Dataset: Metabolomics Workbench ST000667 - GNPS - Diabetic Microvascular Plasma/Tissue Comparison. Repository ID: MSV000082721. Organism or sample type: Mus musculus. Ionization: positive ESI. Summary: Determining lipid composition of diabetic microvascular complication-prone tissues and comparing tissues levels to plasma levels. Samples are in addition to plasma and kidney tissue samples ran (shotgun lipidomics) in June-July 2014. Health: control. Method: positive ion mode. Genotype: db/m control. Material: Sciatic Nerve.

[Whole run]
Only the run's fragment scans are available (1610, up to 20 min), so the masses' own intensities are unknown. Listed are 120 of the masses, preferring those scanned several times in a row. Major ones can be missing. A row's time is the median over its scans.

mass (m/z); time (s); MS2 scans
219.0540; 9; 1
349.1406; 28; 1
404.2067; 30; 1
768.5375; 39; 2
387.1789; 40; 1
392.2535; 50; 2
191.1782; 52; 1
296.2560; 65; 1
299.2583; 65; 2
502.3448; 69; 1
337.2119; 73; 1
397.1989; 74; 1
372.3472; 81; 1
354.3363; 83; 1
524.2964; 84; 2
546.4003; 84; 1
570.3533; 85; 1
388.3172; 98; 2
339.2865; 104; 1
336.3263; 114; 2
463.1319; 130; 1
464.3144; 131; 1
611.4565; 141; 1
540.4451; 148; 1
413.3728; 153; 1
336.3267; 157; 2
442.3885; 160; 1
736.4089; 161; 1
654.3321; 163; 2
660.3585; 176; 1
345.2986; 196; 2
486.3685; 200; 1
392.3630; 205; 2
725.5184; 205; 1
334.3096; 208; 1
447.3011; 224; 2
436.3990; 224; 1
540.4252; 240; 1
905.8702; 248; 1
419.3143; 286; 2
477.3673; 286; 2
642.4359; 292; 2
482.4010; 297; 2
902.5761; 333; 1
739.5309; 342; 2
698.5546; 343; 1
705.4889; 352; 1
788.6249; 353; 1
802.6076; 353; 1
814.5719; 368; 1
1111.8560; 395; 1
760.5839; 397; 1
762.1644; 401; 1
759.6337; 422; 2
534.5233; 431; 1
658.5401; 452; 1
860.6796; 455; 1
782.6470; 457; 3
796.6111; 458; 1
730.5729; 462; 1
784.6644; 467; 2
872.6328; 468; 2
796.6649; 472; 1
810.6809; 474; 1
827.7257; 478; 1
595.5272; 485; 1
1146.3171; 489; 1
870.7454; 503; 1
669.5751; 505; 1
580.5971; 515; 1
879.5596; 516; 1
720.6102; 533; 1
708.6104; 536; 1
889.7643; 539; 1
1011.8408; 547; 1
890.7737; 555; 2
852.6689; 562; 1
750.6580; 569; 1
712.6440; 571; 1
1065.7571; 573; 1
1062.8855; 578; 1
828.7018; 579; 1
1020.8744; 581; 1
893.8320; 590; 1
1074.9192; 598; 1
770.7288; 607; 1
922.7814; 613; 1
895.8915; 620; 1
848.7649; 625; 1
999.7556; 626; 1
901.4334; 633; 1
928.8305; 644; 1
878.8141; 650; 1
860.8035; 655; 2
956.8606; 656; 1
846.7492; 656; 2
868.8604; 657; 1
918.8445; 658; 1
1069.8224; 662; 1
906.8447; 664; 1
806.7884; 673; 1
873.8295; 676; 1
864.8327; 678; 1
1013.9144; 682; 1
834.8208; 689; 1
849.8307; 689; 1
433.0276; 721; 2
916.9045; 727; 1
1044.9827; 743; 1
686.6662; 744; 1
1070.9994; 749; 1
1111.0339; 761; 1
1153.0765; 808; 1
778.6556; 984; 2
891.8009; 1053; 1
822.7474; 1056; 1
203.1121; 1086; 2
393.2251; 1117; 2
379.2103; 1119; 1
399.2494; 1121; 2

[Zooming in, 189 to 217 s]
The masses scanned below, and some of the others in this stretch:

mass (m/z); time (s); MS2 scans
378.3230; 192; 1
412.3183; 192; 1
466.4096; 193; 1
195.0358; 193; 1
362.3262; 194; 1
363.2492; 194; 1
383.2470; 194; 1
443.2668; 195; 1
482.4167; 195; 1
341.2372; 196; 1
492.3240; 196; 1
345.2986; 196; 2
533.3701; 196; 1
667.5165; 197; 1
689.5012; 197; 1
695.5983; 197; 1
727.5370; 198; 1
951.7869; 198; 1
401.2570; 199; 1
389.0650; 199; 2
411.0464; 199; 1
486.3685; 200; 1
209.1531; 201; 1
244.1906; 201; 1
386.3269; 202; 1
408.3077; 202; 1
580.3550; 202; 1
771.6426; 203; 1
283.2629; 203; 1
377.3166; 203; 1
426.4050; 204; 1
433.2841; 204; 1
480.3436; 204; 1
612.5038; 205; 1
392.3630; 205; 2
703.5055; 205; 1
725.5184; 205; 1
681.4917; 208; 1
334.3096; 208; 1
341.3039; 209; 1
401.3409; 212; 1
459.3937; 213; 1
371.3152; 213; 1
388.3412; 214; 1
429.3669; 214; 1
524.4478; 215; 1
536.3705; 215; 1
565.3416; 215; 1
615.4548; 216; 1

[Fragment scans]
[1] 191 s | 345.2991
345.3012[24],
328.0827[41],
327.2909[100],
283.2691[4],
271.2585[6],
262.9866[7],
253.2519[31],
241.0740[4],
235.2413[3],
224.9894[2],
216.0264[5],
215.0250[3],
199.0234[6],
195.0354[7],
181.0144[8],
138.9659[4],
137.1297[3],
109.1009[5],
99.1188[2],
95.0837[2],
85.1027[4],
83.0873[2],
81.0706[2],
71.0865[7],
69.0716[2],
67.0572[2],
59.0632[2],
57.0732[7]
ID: Tentatively the lipid MG 17:0 (C20H40O4, [M+H]+). A better scan would help confirm this.
Peak formulas, by exact mass:
  345.3012: C20H41O4+ (precursor)
  327.2909: C20H39O3+
  253.2519: C17H33O+
  109.1009: C8H13+
  85.1027: C6H13+
  71.0865: C5H11+

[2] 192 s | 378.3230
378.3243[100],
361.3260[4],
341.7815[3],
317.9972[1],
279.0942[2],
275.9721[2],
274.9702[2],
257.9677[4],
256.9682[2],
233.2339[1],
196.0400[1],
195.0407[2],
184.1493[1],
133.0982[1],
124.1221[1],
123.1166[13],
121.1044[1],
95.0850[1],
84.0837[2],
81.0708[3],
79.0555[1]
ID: Small ions: 81.0708 C6H9+, 79.0555 C6H7+. Formula: undetermined. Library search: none.

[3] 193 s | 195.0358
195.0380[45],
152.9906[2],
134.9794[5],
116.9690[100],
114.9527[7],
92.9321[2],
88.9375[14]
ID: Reads as inorganic or metal-containing ion.

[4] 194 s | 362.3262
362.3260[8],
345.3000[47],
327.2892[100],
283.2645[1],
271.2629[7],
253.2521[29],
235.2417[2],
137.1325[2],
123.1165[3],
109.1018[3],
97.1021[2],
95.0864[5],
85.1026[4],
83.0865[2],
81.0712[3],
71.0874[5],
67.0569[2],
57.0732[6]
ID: Elutes with scan 1, and together they fit one molecule, C20H40O4, as [M+H]+ there and [M+NH4]+ here. Likely the lipid MG 17:0 (C20H40O4, [M+NH4]+).
Peak formulas, by exact mass:
  362.3260: C20H44NO4+ (precursor)
  345.3000: C20H41O4+
  327.2892: C20H39O3+
  271.2629: C17H35O2+
  253.2521: C17H33O+
  95.0864: C7H11+

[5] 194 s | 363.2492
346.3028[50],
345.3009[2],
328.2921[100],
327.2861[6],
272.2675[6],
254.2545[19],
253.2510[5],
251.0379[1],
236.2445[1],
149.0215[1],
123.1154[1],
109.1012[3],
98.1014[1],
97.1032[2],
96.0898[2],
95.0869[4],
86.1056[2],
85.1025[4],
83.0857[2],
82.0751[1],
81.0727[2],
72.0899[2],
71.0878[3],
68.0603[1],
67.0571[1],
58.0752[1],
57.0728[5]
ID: Ion formula probably C22H35O4+. Some main peaks are unassigned, so the spectrum may be mixed.

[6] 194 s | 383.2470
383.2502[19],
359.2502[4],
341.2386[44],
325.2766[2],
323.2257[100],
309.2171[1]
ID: Precursor loses C2H2O to 341.2386, C2H4O2 to 323.2257. Formula: undetermined. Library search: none.

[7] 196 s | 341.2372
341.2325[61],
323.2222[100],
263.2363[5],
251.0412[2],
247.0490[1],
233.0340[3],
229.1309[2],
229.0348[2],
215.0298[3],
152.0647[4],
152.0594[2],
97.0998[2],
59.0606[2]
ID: Likely calcium adduct ion: CaC18H37O3+.

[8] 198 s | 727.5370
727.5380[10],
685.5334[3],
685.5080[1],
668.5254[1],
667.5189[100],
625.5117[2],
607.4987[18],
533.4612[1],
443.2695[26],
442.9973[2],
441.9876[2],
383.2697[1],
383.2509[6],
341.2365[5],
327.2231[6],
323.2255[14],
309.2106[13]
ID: Precursor loses C2H4O2 to 667.5189. Ranked ion formulas (unconfirmed): C40H76N2O7P+, score 0.09. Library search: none.

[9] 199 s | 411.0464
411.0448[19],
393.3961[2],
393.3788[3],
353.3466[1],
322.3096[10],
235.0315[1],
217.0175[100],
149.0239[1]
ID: Ranked ion formulas (unconfirmed): C16H15N2O9S+, score 0.11. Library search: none.

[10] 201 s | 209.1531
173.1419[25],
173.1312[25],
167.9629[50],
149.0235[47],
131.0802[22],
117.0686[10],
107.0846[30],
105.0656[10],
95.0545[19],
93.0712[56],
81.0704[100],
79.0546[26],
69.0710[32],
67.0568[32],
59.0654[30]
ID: Small ions: 93.0712 C7H9+, 81.0704 C6H9+, 79.0546 C6H7+, 69.0710 C5H9+. Formula: undetermined. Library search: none.

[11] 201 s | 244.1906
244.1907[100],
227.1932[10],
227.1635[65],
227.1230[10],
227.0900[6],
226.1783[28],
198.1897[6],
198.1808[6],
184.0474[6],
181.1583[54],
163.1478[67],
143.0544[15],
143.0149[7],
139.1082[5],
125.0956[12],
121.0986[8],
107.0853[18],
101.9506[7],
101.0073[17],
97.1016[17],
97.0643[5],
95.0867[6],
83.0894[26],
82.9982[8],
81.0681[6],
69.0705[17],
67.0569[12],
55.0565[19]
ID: Ion formula C13H26NO3+; adduct and structure open. A better scan would help confirm this.
Peak formulas, by exact mass:
  244.1907: C13H26NO3+ (precursor)
  227.1635: C13H23O3+
  181.1583: C12H21O+
  163.1478: C12H19+
  125.0956: C8H13O+
  107.0853: C8H11+
  97.1016: C7H13+
  97.0643: C6H9O+
  95.0867: C7H11+
  69.0705: C5H9+

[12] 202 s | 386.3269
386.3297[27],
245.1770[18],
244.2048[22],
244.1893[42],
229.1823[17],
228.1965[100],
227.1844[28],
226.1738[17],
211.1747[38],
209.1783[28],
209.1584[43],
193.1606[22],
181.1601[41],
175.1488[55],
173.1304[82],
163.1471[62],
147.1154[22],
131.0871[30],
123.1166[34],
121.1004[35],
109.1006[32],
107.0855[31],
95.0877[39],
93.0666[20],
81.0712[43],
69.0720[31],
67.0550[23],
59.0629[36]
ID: Ion formula probably C22H44NO4+. A better scan would help confirm this.
Peak formulas, by exact mass:
  386.3297: C22H44NO4+ (precursor)
  245.1770: C13H25O4+
  244.1893: C13H26NO3+
  229.1823: C13H25O3+
  228.1965: C13H26NO2+
  193.1606: C13H21O+
  181.1601: C12H21O+
  175.1488: C13H19+
  163.1471: C12H19+
  131.0871: C10H11+
  123.1166: C9H15+
  121.1004: C9H13+
  109.1006: C8H13+
  107.0855: C8H11+
  81.0712: C6H9+
  67.0550: C5H7+

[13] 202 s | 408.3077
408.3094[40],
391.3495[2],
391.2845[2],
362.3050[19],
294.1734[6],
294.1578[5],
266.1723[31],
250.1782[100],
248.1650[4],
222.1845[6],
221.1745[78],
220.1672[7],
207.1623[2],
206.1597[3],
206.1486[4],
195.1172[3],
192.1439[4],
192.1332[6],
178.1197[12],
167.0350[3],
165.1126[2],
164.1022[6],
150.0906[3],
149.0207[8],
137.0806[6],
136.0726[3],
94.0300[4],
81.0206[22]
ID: Ion formula probably C22H43NNaO4+. This ion alone may not settle the call.
Peak formulas, by exact mass:
  408.3094: C22H43NNaO4+ (precursor)
  362.3050: C21H41NNaO2+
  266.1723: C13H25NNaO3+
  250.1782: C13H25NNaO2+
  221.1745: C11H25O4+
  220.1672: C12H23NNaO+
  178.1197: C9H17NNaO+
  137.0806: C5H13O4+
  94.0300: C5H4NO+

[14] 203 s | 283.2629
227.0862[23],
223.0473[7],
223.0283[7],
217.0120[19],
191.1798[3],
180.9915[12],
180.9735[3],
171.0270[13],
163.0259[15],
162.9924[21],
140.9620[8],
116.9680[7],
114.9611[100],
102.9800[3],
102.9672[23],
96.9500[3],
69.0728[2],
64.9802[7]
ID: Ion formula probably C18H35O2+. Some main peaks are unassigned, so the spectrum may be mixed.

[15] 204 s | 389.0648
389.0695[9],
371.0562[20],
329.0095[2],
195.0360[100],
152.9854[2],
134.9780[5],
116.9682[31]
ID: Possibly a dimer of the ion at 195.0360. Precursor loses H2O to 371.0562. Ranked ion formulas (unconfirmed): C18H12F3N4OS+, score 0.65. Top candidate: [M+H]+ of C18H11F3N4OS. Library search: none.

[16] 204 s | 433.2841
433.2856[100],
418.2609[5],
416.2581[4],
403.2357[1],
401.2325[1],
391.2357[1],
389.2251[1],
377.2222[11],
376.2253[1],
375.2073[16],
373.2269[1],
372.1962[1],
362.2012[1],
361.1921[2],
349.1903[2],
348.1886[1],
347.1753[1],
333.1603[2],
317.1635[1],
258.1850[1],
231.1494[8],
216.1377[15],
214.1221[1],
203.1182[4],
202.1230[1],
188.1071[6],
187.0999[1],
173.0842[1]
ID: Likely CCOc1ccc2c(c1)C(C)=CC(C)(C)N2c1cc(OCC)cc2c1NC(C)(C)C=C2C (C28H36N2O2, [M+H]+). Class: Quinolines and derivatives.
Possible structures for C28H36N2O2 [M+H]+ (probability):
  CCOc1ccc2c(c1)C(C)=CC(C)(C)N2c1cc(OCC)cc2c1NC(C)(C)C=C2C 0.71
  something else 0.29
Peak formulas, by exact mass:
  433.2856: C28H37N2O2+ (precursor)
  416.2581: C28H34NO2+
  403.2357: C26H31N2O2+
  391.2357: C25H31N2O2+
  389.2251: C25H29N2O2+
  377.2222: C24H29N2O2+
  376.2253: C25H30NO2+
  375.2073: C24H27N2O2+
  373.2269: C25H29N2O+
  361.1921: C23H25N2O2+
  349.1903: C22H25N2O2+
  347.1753: C22H23N2O2+
  333.1603: C21H21N2O2+
  317.1635: C21H21N2O+
  258.1850: C17H24NO+
  231.1494: C14H19N2O+
  216.1377: C14H18NO+
  214.1221: C14H16NO+
  203.1182: C12H15N2O+
  202.1230: C13H16NO+
  188.1071: C12H14NO+

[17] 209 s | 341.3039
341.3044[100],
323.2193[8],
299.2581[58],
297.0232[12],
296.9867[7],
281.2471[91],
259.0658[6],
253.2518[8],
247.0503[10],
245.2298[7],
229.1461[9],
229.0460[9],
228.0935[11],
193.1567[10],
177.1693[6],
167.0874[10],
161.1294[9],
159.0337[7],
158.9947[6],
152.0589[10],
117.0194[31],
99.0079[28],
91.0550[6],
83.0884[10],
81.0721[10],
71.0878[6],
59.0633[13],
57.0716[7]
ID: Ion formula probably C21H41O3+.

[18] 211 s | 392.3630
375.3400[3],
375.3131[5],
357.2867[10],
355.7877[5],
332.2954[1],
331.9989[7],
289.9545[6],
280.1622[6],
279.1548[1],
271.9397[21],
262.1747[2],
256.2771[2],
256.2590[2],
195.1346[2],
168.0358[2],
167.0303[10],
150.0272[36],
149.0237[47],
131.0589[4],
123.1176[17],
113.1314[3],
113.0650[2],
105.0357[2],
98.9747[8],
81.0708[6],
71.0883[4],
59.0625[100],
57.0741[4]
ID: Small ions: 123.1176 C9H15+, 81.0708 C6H9+. Formula: undetermined. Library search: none.

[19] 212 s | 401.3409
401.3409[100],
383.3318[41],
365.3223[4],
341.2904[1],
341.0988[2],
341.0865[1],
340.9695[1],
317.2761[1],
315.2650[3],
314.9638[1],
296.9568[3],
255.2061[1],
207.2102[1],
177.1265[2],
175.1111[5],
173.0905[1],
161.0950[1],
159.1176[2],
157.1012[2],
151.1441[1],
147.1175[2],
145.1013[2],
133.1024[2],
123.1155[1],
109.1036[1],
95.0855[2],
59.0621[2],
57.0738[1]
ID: Ion formula C27H45O2+; adduct and structure open. Class: Steroids and steroid derivatives.
Peak formulas, by exact mass:
  401.3409: C27H45O2+ (precursor)
  383.3318: C27H43O+
  365.3223: C27H41+
  177.1265: C12H17O+
  175.1111: C12H15O+
  159.1176: C12H15+
  133.1024: C10H13+
  95.0855: C7H11+

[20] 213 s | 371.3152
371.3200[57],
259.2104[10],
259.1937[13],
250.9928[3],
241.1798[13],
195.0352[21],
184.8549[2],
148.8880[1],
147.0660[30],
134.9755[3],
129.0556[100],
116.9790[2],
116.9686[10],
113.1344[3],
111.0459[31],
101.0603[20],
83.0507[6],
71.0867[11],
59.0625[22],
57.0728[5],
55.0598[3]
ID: Likely Di(2-ethylhexyl) adipate, CCCCC(CC)COC(=O)CCCCC(=O)OCC(CC)CCCC (C22H42O4, [M+H]+). Class: Fatty Acyls. A better scan would help confirm this.
Possible structures for C22H42O4 [M+H]+ (probability):
  Di(2-ethylhexyl) adipate, CCCCC(CC)COC(=O)CCCCC(=O)OCC(CC)CCCC 0.70
  Dioctyl adipate, CCCCCCCCOC(=O)CCCCC(=O)OCCCCCCCC 0.04
  something else 0.26
Peak formulas, by exact mass:
  371.3200: C22H43O4+ (precursor)
  241.1798: C14H25O3+ (piece *C(=O)CCCCC(=O)OCC(CC)CCCC)
  147.0660: C6H11O4+
  129.0556: C6H9O3+
  101.0603: C5H9O2+
  83.0507: C5H7O+
  71.0867: C5H11+

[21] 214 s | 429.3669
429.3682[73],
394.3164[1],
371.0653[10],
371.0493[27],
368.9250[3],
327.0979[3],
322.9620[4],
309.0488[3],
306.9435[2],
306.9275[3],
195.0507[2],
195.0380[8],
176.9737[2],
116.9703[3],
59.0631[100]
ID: Ion formula C24H49N2O4+; adduct and structure open. This ion alone may not settle the call. Some main peaks are unassigned, so the spectrum may be mixed.

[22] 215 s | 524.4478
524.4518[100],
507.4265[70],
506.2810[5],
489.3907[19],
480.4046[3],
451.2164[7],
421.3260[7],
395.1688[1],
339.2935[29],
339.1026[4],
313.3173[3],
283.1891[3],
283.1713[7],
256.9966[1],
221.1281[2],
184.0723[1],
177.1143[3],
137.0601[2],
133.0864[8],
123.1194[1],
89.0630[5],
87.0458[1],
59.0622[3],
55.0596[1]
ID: Tentatively CCCCCCCCCCCCCCCCOCCOCCOCCOCCOCCOCCO or a related isomer (C28H58O7, [M+NH4]+). A better scan would help confirm this.
Peak formulas, by exact mass:
  524.4518: C28H62NO7+ (precursor)
  507.4265: C28H59O7+

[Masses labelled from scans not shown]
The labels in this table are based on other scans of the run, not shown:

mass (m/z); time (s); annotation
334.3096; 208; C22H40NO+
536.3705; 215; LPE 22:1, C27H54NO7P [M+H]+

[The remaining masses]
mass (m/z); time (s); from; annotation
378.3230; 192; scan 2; not assigned
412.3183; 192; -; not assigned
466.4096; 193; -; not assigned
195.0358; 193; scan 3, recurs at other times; probably an inorganic or metal-containing ion (perhaps background, or a peak's tail)
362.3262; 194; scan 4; likely MG 17:0, C20H40O4 [M+NH4]+
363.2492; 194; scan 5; tentatively C22H35O4+ (the spectrum may be mixed)
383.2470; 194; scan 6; not assigned
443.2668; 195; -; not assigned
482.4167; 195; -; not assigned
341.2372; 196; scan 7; probably a calcium adduct ion
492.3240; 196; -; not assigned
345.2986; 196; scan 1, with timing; probably [M+H]+ of the molecule that gives 362.3262 (likely MG 17:0)
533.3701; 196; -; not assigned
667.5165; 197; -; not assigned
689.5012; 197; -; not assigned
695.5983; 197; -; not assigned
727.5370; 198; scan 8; not assigned
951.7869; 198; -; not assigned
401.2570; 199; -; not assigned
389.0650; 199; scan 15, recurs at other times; not assigned (perhaps background, or a peak's tail)
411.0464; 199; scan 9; not assigned
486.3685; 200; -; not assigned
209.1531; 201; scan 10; not assigned
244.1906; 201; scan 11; probably C13H26NO3+
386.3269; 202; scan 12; tentatively C22H44NO4+
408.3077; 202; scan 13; tentatively C22H43NNaO4+
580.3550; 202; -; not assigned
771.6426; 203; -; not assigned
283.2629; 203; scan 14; tentatively C18H35O2+ (the spectrum may be mixed)
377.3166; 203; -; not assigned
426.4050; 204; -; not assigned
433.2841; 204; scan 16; likely CCOc1ccc2c(c1)C(C)=CC(C)(C)N2c1cc(OCC)cc2c1NC(C)(C)C=C2C, C28H36N2O2 [M+H]+, usually a lab contaminant
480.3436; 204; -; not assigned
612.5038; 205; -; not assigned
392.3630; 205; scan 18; not assigned
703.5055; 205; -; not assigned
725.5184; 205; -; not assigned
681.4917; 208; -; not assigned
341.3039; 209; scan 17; tentatively C21H41O3+
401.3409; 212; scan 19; C27H45O2+
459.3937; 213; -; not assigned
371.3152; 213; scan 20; likely Di(2-ethylhexyl) adipate, C22H42O4 [M+H]+, usually a lab contaminant
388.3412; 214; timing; probably [M+NH4]+ of the molecule that gives 371.3152 (likely Di(2-ethylhexyl) adipate), usually a lab contaminant
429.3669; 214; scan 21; probably C24H49N2O4+ (the spectrum may be mixed)
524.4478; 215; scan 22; tentatively CCCCCCCCCCCCCCCCOCCOCCOCCOCCOCCOCCO or an isomer, C28H58O7 [M+NH4]+, usually a lab contaminant
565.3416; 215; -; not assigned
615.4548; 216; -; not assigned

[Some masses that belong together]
- At 194 s, 2 masses probably come from one molecule, likely MG 17:0 (C20H40O4): 362.3262 [M+NH4]+ and 345.2986 [M+H]+.
- At 213 s, 2 masses probably come from one molecule, likely Di(2-ethylhexyl) adipate (C22H42O4), usually a lab contaminant: 371.3152 [M+H]+ and 388.3412 [M+NH4]+.